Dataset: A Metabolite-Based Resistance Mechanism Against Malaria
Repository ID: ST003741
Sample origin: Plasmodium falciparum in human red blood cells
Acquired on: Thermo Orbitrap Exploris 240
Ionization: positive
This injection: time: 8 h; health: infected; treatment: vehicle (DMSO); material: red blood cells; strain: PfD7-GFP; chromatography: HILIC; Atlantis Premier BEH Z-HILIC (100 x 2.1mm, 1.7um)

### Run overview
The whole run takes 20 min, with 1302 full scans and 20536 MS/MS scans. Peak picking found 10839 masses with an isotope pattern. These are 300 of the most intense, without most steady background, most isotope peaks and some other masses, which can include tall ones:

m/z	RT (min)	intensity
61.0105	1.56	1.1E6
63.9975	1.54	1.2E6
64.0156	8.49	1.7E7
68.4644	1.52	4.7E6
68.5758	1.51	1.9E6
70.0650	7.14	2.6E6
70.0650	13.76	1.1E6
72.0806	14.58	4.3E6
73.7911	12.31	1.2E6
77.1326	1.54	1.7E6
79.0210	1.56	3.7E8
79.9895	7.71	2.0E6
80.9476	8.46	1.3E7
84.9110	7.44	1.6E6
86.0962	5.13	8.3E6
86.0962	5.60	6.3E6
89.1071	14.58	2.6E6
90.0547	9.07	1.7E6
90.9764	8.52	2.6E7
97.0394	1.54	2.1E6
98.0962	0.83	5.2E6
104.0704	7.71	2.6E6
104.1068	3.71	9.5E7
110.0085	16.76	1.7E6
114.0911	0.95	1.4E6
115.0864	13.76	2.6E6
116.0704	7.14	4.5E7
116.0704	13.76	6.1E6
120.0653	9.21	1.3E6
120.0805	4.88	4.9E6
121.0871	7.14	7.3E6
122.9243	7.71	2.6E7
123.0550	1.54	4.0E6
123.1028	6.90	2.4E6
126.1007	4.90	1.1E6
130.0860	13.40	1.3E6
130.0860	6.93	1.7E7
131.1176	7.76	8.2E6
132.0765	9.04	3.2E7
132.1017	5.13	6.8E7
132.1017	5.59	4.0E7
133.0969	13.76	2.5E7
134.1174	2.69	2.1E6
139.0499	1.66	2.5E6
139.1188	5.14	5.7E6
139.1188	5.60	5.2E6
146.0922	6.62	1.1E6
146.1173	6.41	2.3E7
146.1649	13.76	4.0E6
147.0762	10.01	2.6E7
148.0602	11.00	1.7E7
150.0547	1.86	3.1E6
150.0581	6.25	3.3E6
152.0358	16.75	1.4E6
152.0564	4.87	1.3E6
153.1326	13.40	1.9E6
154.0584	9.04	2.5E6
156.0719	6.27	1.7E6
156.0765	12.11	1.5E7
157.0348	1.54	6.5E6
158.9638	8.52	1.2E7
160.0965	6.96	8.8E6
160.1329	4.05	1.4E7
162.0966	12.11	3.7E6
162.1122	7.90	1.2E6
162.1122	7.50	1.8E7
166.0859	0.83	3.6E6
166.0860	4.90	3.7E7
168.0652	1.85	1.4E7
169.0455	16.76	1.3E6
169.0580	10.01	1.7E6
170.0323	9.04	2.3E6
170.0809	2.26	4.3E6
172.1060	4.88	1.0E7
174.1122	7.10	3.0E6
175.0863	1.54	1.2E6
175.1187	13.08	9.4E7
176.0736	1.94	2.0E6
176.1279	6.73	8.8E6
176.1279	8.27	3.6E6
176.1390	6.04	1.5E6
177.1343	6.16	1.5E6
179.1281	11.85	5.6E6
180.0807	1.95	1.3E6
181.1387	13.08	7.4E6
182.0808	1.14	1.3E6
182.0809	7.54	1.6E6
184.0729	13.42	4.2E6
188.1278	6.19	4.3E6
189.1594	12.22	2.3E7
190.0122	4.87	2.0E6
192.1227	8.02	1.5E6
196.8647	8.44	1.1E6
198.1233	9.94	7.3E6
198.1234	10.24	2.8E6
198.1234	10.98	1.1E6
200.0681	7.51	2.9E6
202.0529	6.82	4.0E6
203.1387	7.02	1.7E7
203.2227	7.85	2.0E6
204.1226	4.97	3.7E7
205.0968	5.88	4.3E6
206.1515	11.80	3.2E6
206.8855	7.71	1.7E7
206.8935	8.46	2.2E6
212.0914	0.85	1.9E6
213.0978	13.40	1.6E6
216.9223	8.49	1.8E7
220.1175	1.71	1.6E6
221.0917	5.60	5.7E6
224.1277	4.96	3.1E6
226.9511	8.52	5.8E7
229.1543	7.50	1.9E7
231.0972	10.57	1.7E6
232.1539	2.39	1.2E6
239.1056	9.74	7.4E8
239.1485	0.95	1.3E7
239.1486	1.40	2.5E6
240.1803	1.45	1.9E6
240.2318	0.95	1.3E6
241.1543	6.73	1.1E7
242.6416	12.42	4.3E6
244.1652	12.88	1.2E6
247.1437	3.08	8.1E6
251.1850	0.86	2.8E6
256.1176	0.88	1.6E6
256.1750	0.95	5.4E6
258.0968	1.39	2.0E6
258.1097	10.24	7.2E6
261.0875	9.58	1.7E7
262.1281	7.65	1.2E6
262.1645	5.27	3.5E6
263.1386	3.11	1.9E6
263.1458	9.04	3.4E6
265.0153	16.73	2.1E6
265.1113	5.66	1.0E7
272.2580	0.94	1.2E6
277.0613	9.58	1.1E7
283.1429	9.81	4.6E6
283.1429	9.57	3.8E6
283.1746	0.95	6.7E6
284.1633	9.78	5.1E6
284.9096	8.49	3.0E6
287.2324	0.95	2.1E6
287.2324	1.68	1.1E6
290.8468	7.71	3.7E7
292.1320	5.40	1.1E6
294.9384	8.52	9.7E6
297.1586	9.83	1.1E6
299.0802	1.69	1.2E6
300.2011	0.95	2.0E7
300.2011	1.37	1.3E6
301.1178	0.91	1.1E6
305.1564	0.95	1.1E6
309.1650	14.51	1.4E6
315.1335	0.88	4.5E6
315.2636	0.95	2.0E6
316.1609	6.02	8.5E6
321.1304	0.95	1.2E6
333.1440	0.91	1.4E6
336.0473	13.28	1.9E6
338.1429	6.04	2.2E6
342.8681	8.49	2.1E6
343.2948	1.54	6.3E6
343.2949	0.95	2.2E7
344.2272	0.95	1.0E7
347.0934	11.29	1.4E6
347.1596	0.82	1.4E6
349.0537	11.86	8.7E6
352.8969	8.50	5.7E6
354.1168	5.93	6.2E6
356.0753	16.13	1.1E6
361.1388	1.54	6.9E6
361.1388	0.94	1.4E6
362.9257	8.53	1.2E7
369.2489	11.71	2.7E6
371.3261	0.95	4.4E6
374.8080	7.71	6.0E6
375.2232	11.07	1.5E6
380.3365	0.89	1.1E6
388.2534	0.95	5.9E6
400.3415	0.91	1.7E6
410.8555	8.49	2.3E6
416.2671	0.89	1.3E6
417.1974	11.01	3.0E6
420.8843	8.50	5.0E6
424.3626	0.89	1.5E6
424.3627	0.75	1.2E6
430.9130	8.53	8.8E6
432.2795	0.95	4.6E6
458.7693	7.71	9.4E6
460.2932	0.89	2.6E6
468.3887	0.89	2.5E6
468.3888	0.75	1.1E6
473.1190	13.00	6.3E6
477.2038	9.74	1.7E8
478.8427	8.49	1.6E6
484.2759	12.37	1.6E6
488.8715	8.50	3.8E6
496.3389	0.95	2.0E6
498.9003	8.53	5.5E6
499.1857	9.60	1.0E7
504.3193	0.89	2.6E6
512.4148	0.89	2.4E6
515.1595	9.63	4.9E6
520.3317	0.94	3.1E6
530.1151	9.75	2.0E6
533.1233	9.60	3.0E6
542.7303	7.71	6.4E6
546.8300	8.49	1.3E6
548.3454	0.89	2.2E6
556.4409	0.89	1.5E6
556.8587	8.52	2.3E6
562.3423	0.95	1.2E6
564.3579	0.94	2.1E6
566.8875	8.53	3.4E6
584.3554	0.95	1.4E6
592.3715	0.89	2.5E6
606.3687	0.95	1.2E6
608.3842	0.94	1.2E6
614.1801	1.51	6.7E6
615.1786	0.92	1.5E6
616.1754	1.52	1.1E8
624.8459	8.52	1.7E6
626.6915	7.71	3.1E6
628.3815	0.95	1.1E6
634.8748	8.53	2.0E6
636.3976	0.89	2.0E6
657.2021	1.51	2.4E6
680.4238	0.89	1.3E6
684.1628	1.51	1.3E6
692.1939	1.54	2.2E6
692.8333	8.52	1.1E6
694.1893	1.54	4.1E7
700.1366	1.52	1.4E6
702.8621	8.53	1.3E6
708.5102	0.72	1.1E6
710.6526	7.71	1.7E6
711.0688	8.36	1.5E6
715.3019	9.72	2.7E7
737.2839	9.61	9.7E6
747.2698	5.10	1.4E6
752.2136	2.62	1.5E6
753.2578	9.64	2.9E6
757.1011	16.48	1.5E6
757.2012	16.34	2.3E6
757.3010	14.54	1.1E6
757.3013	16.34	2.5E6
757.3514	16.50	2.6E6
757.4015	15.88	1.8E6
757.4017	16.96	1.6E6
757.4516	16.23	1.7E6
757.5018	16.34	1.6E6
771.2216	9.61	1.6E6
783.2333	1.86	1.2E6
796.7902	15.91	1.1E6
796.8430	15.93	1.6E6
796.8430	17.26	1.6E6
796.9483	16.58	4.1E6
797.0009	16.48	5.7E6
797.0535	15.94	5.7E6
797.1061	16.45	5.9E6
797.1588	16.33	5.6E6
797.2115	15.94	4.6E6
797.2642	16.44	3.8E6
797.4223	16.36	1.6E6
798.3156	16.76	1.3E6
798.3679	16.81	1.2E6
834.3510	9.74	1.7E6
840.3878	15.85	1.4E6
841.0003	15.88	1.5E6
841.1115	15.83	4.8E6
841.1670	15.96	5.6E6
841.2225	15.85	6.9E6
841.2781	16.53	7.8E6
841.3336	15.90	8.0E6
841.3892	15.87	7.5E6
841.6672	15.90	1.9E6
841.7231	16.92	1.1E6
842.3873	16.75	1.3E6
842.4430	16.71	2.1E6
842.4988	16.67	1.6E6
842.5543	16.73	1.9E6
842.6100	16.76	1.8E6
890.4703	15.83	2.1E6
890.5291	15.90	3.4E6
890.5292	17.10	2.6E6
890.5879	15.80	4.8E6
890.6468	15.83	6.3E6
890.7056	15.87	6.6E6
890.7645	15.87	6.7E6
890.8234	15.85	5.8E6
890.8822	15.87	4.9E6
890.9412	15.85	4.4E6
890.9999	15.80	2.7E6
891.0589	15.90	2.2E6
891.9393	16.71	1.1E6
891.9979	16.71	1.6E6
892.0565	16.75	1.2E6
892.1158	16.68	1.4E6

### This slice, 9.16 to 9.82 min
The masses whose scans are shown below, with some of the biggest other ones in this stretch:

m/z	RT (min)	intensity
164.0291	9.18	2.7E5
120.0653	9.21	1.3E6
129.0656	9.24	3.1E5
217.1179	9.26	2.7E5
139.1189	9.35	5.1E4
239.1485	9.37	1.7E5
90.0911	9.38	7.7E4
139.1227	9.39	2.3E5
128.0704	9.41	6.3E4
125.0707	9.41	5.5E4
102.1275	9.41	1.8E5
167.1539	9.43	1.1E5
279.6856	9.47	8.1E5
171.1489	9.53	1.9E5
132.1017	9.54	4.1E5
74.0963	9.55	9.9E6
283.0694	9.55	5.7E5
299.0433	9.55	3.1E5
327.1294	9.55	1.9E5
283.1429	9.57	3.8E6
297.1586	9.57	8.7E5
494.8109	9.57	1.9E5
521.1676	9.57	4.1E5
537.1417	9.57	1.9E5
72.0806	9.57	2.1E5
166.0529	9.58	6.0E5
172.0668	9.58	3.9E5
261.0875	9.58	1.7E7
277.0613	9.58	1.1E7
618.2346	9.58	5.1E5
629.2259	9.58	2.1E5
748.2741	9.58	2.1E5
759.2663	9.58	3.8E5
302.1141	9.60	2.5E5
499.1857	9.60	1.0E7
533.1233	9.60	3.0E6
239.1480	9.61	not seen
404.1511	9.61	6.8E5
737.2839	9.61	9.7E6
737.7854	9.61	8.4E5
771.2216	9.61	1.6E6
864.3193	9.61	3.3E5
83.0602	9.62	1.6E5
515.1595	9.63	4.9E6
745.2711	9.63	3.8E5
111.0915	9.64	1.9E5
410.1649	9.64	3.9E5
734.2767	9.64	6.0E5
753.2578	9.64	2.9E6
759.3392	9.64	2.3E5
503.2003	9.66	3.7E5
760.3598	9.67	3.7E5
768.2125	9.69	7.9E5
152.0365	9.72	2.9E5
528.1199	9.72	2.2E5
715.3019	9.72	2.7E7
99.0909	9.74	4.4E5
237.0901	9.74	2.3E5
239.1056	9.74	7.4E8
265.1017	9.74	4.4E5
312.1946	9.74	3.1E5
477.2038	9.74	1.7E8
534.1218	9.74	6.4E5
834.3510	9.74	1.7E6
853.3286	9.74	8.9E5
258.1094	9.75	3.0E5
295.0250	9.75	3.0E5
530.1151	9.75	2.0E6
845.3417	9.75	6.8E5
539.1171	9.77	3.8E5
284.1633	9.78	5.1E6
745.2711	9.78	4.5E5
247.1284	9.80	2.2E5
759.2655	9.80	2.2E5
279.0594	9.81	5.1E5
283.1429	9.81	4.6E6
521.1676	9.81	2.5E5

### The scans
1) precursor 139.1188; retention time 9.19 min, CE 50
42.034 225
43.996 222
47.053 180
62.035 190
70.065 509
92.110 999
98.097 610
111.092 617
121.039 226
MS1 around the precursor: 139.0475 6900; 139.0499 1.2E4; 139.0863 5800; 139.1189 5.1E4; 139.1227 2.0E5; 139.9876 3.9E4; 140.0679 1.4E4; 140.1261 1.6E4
The ion at 70.065 would be the monomer if this is a proton-bound dimer. The spectrum may be mixed.

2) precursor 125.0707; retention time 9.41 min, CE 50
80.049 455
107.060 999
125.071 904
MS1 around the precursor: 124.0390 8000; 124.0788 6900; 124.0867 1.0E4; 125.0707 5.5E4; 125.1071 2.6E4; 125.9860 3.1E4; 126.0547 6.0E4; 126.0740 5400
Likely formula C6H8N2O ([M+H]+, ion C6H9N2O+).
Assigned peaks:
125.071 = C6H9N2O+ precursor
107.060 = C6H7N2+ (loss of H2O)
80.049 = C5H6N+ (loss of CH3NO)
Ranked candidates for C6H8N2O [M+H]+:
2,4-diaminophenol, Nc1ccc(O)c(N)c1, p=23%
4-aminopyridine-3-methanol, Nc1ccncc1CO, p=11%
1H-1,4-diazepin-2-ylmethanol, OCC1=CN=CC=CN1, p=7%
5-Methyl-2-pyrazinemethanol, Cc1cnc(CO)cn1, p=4%
something else, p=55%

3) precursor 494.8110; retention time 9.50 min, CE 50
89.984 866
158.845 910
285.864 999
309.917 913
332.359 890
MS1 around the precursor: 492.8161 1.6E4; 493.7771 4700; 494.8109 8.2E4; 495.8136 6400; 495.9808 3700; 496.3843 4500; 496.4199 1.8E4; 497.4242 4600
Likely inorganic or metal-containing ion.

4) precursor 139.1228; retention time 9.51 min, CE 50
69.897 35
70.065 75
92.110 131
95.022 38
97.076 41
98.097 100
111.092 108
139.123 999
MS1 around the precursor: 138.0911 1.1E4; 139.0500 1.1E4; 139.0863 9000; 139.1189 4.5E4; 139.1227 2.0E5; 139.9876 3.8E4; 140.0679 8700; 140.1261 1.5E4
Composition C8H15N2+; not identified further.
Assigned peaks:
139.123 = C8H15N2+ precursor
111.092 = C6H11N2+ (loss of C2H4)
98.097 = C6H12N+ (loss of C2H3N)
97.076 = C5H9N2+ (loss of C3H6)
70.065 = C4H8N+ (loss of C4H7N)

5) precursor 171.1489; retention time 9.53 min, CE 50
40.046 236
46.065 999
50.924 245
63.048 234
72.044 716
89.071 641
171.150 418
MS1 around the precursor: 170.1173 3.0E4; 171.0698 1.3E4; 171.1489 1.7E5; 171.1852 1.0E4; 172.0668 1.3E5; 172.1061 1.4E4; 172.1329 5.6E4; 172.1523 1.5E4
[M+H]+ of C9H18N2O, probably 3-Cyclohexyl-1,1-dimethylurea, CN(C)C(=O)NC1CCCCC1. Likely class: Organic carbonic acids and derivatives.
Assigned peaks:
171.150 = C9H19N2O+ precursor
89.071 = C3H9N2O+ (loss of C6H10)
72.044 = C3H6NO+ (loss of C6H13N)
46.065 = C2H8N+
Ranked candidates for C9H18N2O [M+H]+:
3-Cyclohexyl-1,1-dimethylurea, CN(C)C(=O)NC1CCCCC1, p=87%
something else, p=13%

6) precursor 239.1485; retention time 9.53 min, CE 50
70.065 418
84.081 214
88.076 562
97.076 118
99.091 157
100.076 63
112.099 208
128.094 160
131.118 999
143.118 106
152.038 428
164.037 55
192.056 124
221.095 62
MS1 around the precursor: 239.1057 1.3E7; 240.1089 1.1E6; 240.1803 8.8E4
Small ions: 143.118 C7H15N2O+, 131.118 C6H15N2O+, 100.076 C5H10NO+, 99.091 C5H11N2+, 97.076 C5H9N2+, 88.076 C4H10NO+, 84.081 C5H10N+, 70.065 C4H8N+. Commonly read as 84.081 (lysine or pipecolate immonium), 70.065 (proline immonium), though other structures fit. The spectrum may be mixed.

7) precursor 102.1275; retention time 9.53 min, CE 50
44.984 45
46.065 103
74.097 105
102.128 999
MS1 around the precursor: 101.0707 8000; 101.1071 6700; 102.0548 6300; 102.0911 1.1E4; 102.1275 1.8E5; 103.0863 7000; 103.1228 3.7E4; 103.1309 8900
Likely formula C6H15N ([M+H]+, ion C6H16N+). Likely class: Organonitrogen compounds.
Assigned peaks:
102.128 = C6H16N+ precursor
74.097 = C4H12N+ (loss of C2H4)
46.065 = C2H8N+ (loss of C4H8)
Ranked candidates for C6H15N [M+H]+:
Triethylamine, CCN(CC)CC, p=49%
hexylamine, CCCCCCN, p=6%
something else, p=45%

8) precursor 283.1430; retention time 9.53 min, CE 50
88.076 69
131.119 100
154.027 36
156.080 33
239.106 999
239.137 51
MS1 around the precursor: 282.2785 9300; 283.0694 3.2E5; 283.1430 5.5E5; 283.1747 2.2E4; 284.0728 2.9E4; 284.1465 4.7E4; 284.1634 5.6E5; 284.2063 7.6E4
Small ions: 88.076 C4H10NO+. Tentative formulas, best first: C17H19N2O2+, score 0.11.

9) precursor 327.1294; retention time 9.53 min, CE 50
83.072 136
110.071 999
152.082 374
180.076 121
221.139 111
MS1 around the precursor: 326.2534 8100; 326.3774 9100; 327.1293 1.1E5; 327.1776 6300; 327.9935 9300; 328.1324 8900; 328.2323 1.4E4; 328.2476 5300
Likely formula C13H18N4O6 ([M+H]+, ion C13H19N4O6+).
Assigned peaks:
221.139 = C11H17N4O+
180.076 = C8H10N3O2+
152.082 = C7H10N3O+
110.071 = C5H8N3+
Ranked candidates for C13H18N4O6 [M+H]+:
CC(=O)NC(Cc1cnc[nH]1)C(=O)NC(CCC(=O)O)C(=O)O (in silico), p=14%
something else, p=86%

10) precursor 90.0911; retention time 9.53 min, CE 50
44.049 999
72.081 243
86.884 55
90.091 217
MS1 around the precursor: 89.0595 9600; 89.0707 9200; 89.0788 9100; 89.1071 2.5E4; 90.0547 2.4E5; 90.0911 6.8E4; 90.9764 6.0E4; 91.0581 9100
Likely formula C4H11NO ([M+H]+, ion C4H12NO+). The spectrum may be mixed.
Assigned peaks:
90.091 = C4H12NO+ precursor
72.081 = C4H10N+ (loss of H2O)
44.049 = C2H6N+ (loss of C2H6O)
Ranked candidates for C4H11NO [M+H]+:
Dimethylethanolamine, CN(C)CCO, p=41%
2-(ethylamino)ethanol, CCNCCO, p=8%
something else, p=51%

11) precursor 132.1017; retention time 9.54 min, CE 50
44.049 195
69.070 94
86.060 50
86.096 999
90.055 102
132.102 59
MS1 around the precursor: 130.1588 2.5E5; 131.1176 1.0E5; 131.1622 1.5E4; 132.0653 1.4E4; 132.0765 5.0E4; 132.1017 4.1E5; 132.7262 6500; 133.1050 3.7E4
Likely Leucine, CC(C)CC(N)C(=O)O or a close isomer (C6H13NO2, [M+H]+). Likely class: Carboxylic acids and derivatives.
Assigned peaks:
132.102 = C6H14NO2+ precursor
90.055 = C3H8NO2+ (loss of C3H6)
86.096 = C5H12N+ (loss of CH2O2)
86.060 = C4H8NO+ (loss of C2H6O)
69.070 = C5H9+ (loss of CH5NO2)
44.049 = C2H6N+ (loss of C4H8O2)

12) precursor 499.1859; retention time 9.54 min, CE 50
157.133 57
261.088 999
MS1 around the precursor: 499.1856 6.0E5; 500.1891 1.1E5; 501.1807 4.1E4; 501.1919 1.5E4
Best ion formula, uncertain: C16H36N4NaO8S2+.
Assigned peaks:
157.133 = C8H17N2O+

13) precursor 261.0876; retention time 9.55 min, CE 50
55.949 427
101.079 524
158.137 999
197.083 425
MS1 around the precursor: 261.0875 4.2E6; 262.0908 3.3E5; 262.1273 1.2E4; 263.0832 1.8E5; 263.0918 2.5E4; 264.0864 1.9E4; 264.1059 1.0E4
Comes out with scan 12, whose fragments include this mass, so it may be a piece formed before the scan. Going by this scan only: Composition C8H18N2NaO4S+; not identified further. This scan alone may not settle the call. Much of the strong signal is not assigned to this ion.

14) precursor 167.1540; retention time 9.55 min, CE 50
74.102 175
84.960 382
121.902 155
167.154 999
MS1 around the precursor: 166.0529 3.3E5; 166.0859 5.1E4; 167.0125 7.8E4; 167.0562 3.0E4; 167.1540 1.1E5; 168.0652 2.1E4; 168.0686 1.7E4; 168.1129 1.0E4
Best ion formula, uncertain: C10H19N2+. The spectrum may be mixed.

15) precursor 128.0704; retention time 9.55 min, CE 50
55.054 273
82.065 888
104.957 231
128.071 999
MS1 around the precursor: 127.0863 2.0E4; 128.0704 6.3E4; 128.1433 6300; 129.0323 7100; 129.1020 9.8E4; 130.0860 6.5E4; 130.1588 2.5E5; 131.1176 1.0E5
Likely formula C6H9NO2 ([M+H]+, ion C6H10NO2+).
Assigned peaks:
128.071 = C6H10NO2+ precursor
82.065 = C5H8N+ (loss of CH2O2)
55.054 = C4H7+ (loss of C2H3NO2)
Ranked candidates for C6H9NO2 [M+H]+:
4-Methylene-proline, C=C1CNC(C(=O)O)C1, p=22%
2,3,4,5-tetrahydropyridine-2-carboxylic acid, O=C(O)C1CCCC=N1, p=11%
[(2R)-4-methylidenepyrrolidin-2-yl] formate, C=C1CNC(OC=O)C1, p=4%
something else, p=63%

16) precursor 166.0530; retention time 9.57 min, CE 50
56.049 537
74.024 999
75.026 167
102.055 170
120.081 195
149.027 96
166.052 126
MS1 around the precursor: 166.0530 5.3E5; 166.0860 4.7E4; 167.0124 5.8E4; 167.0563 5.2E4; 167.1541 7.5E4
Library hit: Methionine sulfoxide; C5H11NO3S; [M+H]+; CS(=O)CCC(N)C(=O)O. Class: Organic acids and derivatives > Carboxylic acids and derivatives.
Assigned peaks:
166.052 = C5H12NO3S+ precursor
149.027 = C5H9O3S+ (loss of NH3)
102.055 = C4H8NO2+ (piece *CCC(N)C(=O)O)
74.024 = C2H4NO2+ (loss of C3H8OS)
56.049 = C3H6N+

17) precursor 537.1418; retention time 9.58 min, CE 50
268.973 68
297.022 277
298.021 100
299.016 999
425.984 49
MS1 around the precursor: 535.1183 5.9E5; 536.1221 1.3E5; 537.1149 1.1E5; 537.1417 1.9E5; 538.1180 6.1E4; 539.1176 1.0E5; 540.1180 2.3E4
Best ion formula, uncertain: C16H35KN4NaO8S2+. This ion alone may not settle the call.

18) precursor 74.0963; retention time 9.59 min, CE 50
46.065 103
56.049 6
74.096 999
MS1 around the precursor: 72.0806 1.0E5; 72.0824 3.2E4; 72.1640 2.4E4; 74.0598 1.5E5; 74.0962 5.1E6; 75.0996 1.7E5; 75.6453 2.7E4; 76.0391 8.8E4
Composition C4H12N+; not identified further. Likely class: Organonitrogen compounds. May be an in-source fragment.
Assigned peaks:
74.096 = C4H12N+ precursor
46.065 = C2H8N+ (loss of C2H4)

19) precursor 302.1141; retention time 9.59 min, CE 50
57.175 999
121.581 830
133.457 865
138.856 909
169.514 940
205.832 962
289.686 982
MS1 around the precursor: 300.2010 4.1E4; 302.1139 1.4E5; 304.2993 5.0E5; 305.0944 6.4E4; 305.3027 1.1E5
Composition C10H21N3NaO4S+; not identified further. This ion alone may not settle the call. Much of the strong signal is not assigned to this ion.

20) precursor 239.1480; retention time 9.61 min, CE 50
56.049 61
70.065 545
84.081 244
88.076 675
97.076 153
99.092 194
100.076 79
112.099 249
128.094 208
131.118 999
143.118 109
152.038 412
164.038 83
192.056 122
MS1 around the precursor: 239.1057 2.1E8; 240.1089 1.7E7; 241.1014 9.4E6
Small ions: 143.118 C7H15N2O+, 131.118 C6H15N2O+, 100.076 C5H10NO+, 99.092 C5H11N2+, 97.076 C5H9N2+, 88.076 C4H10NO+, 84.081 C5H10N+, 70.065 C4H8N+, 56.049 C3H6N+. Commonly read as 84.081 (lysine or pipecolate immonium), 70.065 (proline immonium), though other structures fit.

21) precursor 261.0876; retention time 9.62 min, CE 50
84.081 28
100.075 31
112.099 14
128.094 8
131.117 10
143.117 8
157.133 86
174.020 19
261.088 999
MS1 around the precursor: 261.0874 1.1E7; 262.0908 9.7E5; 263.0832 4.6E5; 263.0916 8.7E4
Elutes with scan 12, whose fragments include this mass, so it may be a piece formed before the scan. Going by this scan only: [M+Na]+ of C8H18N2O4S: 4-(2-Hydroxyethyl)-1-piperazineethanesulfonic acid, O=S(=O)(O)CCN1CCN(CCO)CC1. Likely class: Diazinanes.
Assigned peaks:
261.088 = C8H18N2NaO4S+ precursor
174.020 = C4H9NNaO3S+ (loss of C4H9NO)
157.133 = C8H17N2O+ (piece *CCN1CCN(CCO)CC1)
143.117 = C7H15N2O+ (piece *CN1CCN(CCO)CC1)
131.117 = C6H15N2O+ (piece *N1CCN(CCO)CC1)
100.075 = C5H10NO+
84.081 = C5H10N+
Ranked candidates for C8H18N2O4S [M+Na]+:
4-(2-Hydroxyethyl)-1-piperazineethanesulfonic acid, O=S(=O)(O)CCN1CCN(CCO)CC1, p=98%
something else, p=2%

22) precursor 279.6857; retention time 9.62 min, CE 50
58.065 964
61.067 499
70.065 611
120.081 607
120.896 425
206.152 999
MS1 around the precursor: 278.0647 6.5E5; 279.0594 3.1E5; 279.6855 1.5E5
Likely multiply charged ion. This ion alone may not settle the call.

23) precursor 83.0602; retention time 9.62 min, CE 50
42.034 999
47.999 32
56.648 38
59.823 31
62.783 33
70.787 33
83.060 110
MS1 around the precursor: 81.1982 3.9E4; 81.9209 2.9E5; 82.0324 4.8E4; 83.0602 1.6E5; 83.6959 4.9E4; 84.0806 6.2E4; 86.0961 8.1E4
Composition C4H7N2+; not identified further. This scan alone may not settle the call.
Assigned peaks:
83.060 = C4H7N2+ precursor
42.034 = C2H4N+ (loss of C2H3N)

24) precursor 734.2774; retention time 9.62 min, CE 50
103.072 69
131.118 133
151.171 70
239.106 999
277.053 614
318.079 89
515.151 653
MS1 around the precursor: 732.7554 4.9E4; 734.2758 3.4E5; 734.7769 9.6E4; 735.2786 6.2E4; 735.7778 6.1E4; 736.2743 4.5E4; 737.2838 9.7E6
Likely multiply charged ion. This ion alone may not settle the call.

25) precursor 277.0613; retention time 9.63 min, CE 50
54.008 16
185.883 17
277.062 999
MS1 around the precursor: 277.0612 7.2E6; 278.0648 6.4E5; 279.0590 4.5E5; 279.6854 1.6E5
Elutes with scan 21, and together they fit one molecule, C8H18N2O4S, as [M+Na]+ there and [M+K]+ here. The ion is then C8H18KN2O4S+.

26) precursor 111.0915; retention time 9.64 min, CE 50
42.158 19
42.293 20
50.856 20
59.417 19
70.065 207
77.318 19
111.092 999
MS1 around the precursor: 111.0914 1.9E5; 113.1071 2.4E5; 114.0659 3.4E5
Composition C6H11N2+; not identified further. This scan alone may not settle the call.
Assigned peaks:
111.092 = C6H11N2+ precursor
70.065 = C4H8N+ (loss of C2H3N)

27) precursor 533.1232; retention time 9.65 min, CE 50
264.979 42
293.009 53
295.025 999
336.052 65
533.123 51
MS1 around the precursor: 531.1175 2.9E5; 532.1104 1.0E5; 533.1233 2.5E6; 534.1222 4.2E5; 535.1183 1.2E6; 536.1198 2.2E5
No confident match or formula.

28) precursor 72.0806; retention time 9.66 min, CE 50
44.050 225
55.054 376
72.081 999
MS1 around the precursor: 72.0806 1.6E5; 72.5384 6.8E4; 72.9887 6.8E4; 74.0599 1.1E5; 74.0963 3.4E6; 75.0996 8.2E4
Likely formula C4H9N ([M+H]+, ion C4H10N+).
Assigned peaks:
72.081 = C4H10N+ precursor
55.054 = C4H7+ (loss of NH3)
44.050 = C2H6N+ (loss of C2H4)
Ranked candidates for C4H9N [M+H]+:
Pyrrolidine, C1CCNC1, p=18%
butan-1-imine, CCCC=N, p=3%
something else, p=79%

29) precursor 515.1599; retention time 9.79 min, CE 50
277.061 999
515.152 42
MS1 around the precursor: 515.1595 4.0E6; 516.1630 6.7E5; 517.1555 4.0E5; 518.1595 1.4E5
This mass peaks at the same time as that of scan 12, and the two masses fit one molecule, C16H36N4O8S2, as [M+Na]+ there and [M+K]+ here. So this ion is probably C16H36KN4O8S2+.

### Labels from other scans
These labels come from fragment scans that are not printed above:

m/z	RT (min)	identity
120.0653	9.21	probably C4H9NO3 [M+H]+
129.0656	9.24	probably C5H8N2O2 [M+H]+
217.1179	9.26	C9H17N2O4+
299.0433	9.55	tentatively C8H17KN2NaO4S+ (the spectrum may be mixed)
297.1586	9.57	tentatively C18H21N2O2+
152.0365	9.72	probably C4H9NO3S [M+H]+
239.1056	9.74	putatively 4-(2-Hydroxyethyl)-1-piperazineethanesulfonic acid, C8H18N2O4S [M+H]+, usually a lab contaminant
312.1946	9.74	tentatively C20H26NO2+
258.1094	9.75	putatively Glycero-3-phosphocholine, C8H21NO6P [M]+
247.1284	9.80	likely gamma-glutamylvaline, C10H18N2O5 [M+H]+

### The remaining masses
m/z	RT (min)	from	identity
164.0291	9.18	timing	probably [M+2Na-H]+ of the molecule that gives 120.0653 (C4H9NO3)
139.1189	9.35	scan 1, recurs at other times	no label (perhaps background, or a peak's tail)
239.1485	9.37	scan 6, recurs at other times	no label (perhaps background, or a peak's tail)
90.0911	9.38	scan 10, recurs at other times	probably C4H11NO [M+H]+ (the spectrum may be mixed) (perhaps background, or a peak's tail)
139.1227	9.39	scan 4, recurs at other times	C8H15N2+ (perhaps background, or a peak's tail)
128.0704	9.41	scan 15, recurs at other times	probably C6H9NO2 [M+H]+ (perhaps background, or a peak's tail)
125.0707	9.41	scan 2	probably C6H8N2O [M+H]+
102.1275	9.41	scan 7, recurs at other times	probably C6H15N [M+H]+ (perhaps background, or a peak's tail)
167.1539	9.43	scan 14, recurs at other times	tentatively C10H19N2+ (the spectrum may be mixed) (perhaps background, or a peak's tail)
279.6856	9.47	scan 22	probably a multiply charged ion
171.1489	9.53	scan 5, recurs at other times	likely 3-Cyclohexyl-1,1-dimethylurea, C9H18N2O [M+H]+ (perhaps background, or a peak's tail)
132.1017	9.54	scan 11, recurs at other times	likely Leucine or an isomer, C6H13NO2 [M+H]+ (perhaps background, or a peak's tail)
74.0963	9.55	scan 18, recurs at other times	C4H12N+ (perhaps background, or a peak's tail)
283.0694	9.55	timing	probably [M+2Na-H]+ of the molecule that gives 261.0875 (C8H18N2O4S), usually a lab contaminant
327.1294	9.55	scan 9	probably C13H18N4O6 [M+H]+
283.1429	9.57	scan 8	no label
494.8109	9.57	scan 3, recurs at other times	probably an inorganic or metal-containing ion (perhaps background, or a peak's tail)
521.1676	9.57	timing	probably [M+2Na-H]+ of the molecule that gives 515.1595 (C16H36N4O8S2)
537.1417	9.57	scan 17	tentatively C16H35KN4NaO8S2+
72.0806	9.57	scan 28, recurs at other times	probably C4H9N [M+H]+ (perhaps background, or a peak's tail)
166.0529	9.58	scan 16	putatively Methionine sulfoxide, C5H11NO3S [M+H]+
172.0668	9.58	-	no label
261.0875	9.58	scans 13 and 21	4-(2-Hydroxyethyl)-1-piperazineethanesulfonic acid, C8H18N2O4S [M+Na]+, usually a lab contaminant
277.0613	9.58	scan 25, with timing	probably [M+K]+ of the molecule that gives 261.0875 (C8H18N2O4S), usually a lab contaminant
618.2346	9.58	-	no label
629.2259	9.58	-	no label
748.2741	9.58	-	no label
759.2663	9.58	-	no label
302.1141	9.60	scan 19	probably C10H21N3NaO4S+ (the spectrum may be mixed)
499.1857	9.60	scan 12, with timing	probably [2M+Na]+ of the molecule that gives 261.0875 (C8H18N2O4S), usually a lab contaminant
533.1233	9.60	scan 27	no label
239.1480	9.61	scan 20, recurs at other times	no label (perhaps background, or a peak's tail)
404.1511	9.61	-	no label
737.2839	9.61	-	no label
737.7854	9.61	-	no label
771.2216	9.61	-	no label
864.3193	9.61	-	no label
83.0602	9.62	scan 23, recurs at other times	probably C4H7N2+ (perhaps background, or a peak's tail)
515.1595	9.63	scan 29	probably C16H36KN4O8S2+, which with 521.1676 fits [M+K]+ of C16H36N4O8S2
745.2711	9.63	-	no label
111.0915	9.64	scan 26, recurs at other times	probably C6H11N2+ (perhaps background, or a peak's tail)
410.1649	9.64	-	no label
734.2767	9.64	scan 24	probably a multiply charged ion
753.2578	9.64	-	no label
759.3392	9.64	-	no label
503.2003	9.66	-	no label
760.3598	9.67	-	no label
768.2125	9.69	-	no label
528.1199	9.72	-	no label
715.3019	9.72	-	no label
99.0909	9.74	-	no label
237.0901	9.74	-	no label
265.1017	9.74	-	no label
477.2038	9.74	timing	probably [2M+H]+ of the molecule that gives 239.1056 (C8H18N2O4S), usually a lab contaminant
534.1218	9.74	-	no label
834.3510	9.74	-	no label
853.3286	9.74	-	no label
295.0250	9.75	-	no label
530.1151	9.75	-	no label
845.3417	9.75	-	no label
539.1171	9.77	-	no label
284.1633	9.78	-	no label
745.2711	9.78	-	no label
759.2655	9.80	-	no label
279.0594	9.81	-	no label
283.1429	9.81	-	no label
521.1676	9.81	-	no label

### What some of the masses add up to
- At 9.21 min, 2 masses probably come from one molecule, C4H9NO3: 120.0653 [M+H]+ and 164.0291 [M+2Na-H]+.
- At 9.58 min, 4 masses probably come from one molecule, 4-(2-Hydroxyethyl)-1-piperazineethanesulfonic acid (C8H18N2O4S), usually a lab contaminant: 261.0875 [M+Na]+, 277.0613 [M+K]+, 283.0694 [M+2Na-H]+ and 499.1857 [2M+Na]+.
- At 9.63 min, 2 masses probably come from one molecule, C16H36N4O8S2: 515.1595 [M+K]+ and 521.1676 [M+2Na-H]+.
- At 9.74 min, 2 masses probably come from one molecule, putatively 4-(2-Hydroxyethyl)-1-piperazineethanesulfonic acid (C8H18N2O4S), usually a lab contaminant: 239.1056 [M+H]+ and 477.2038 [2M+H]+.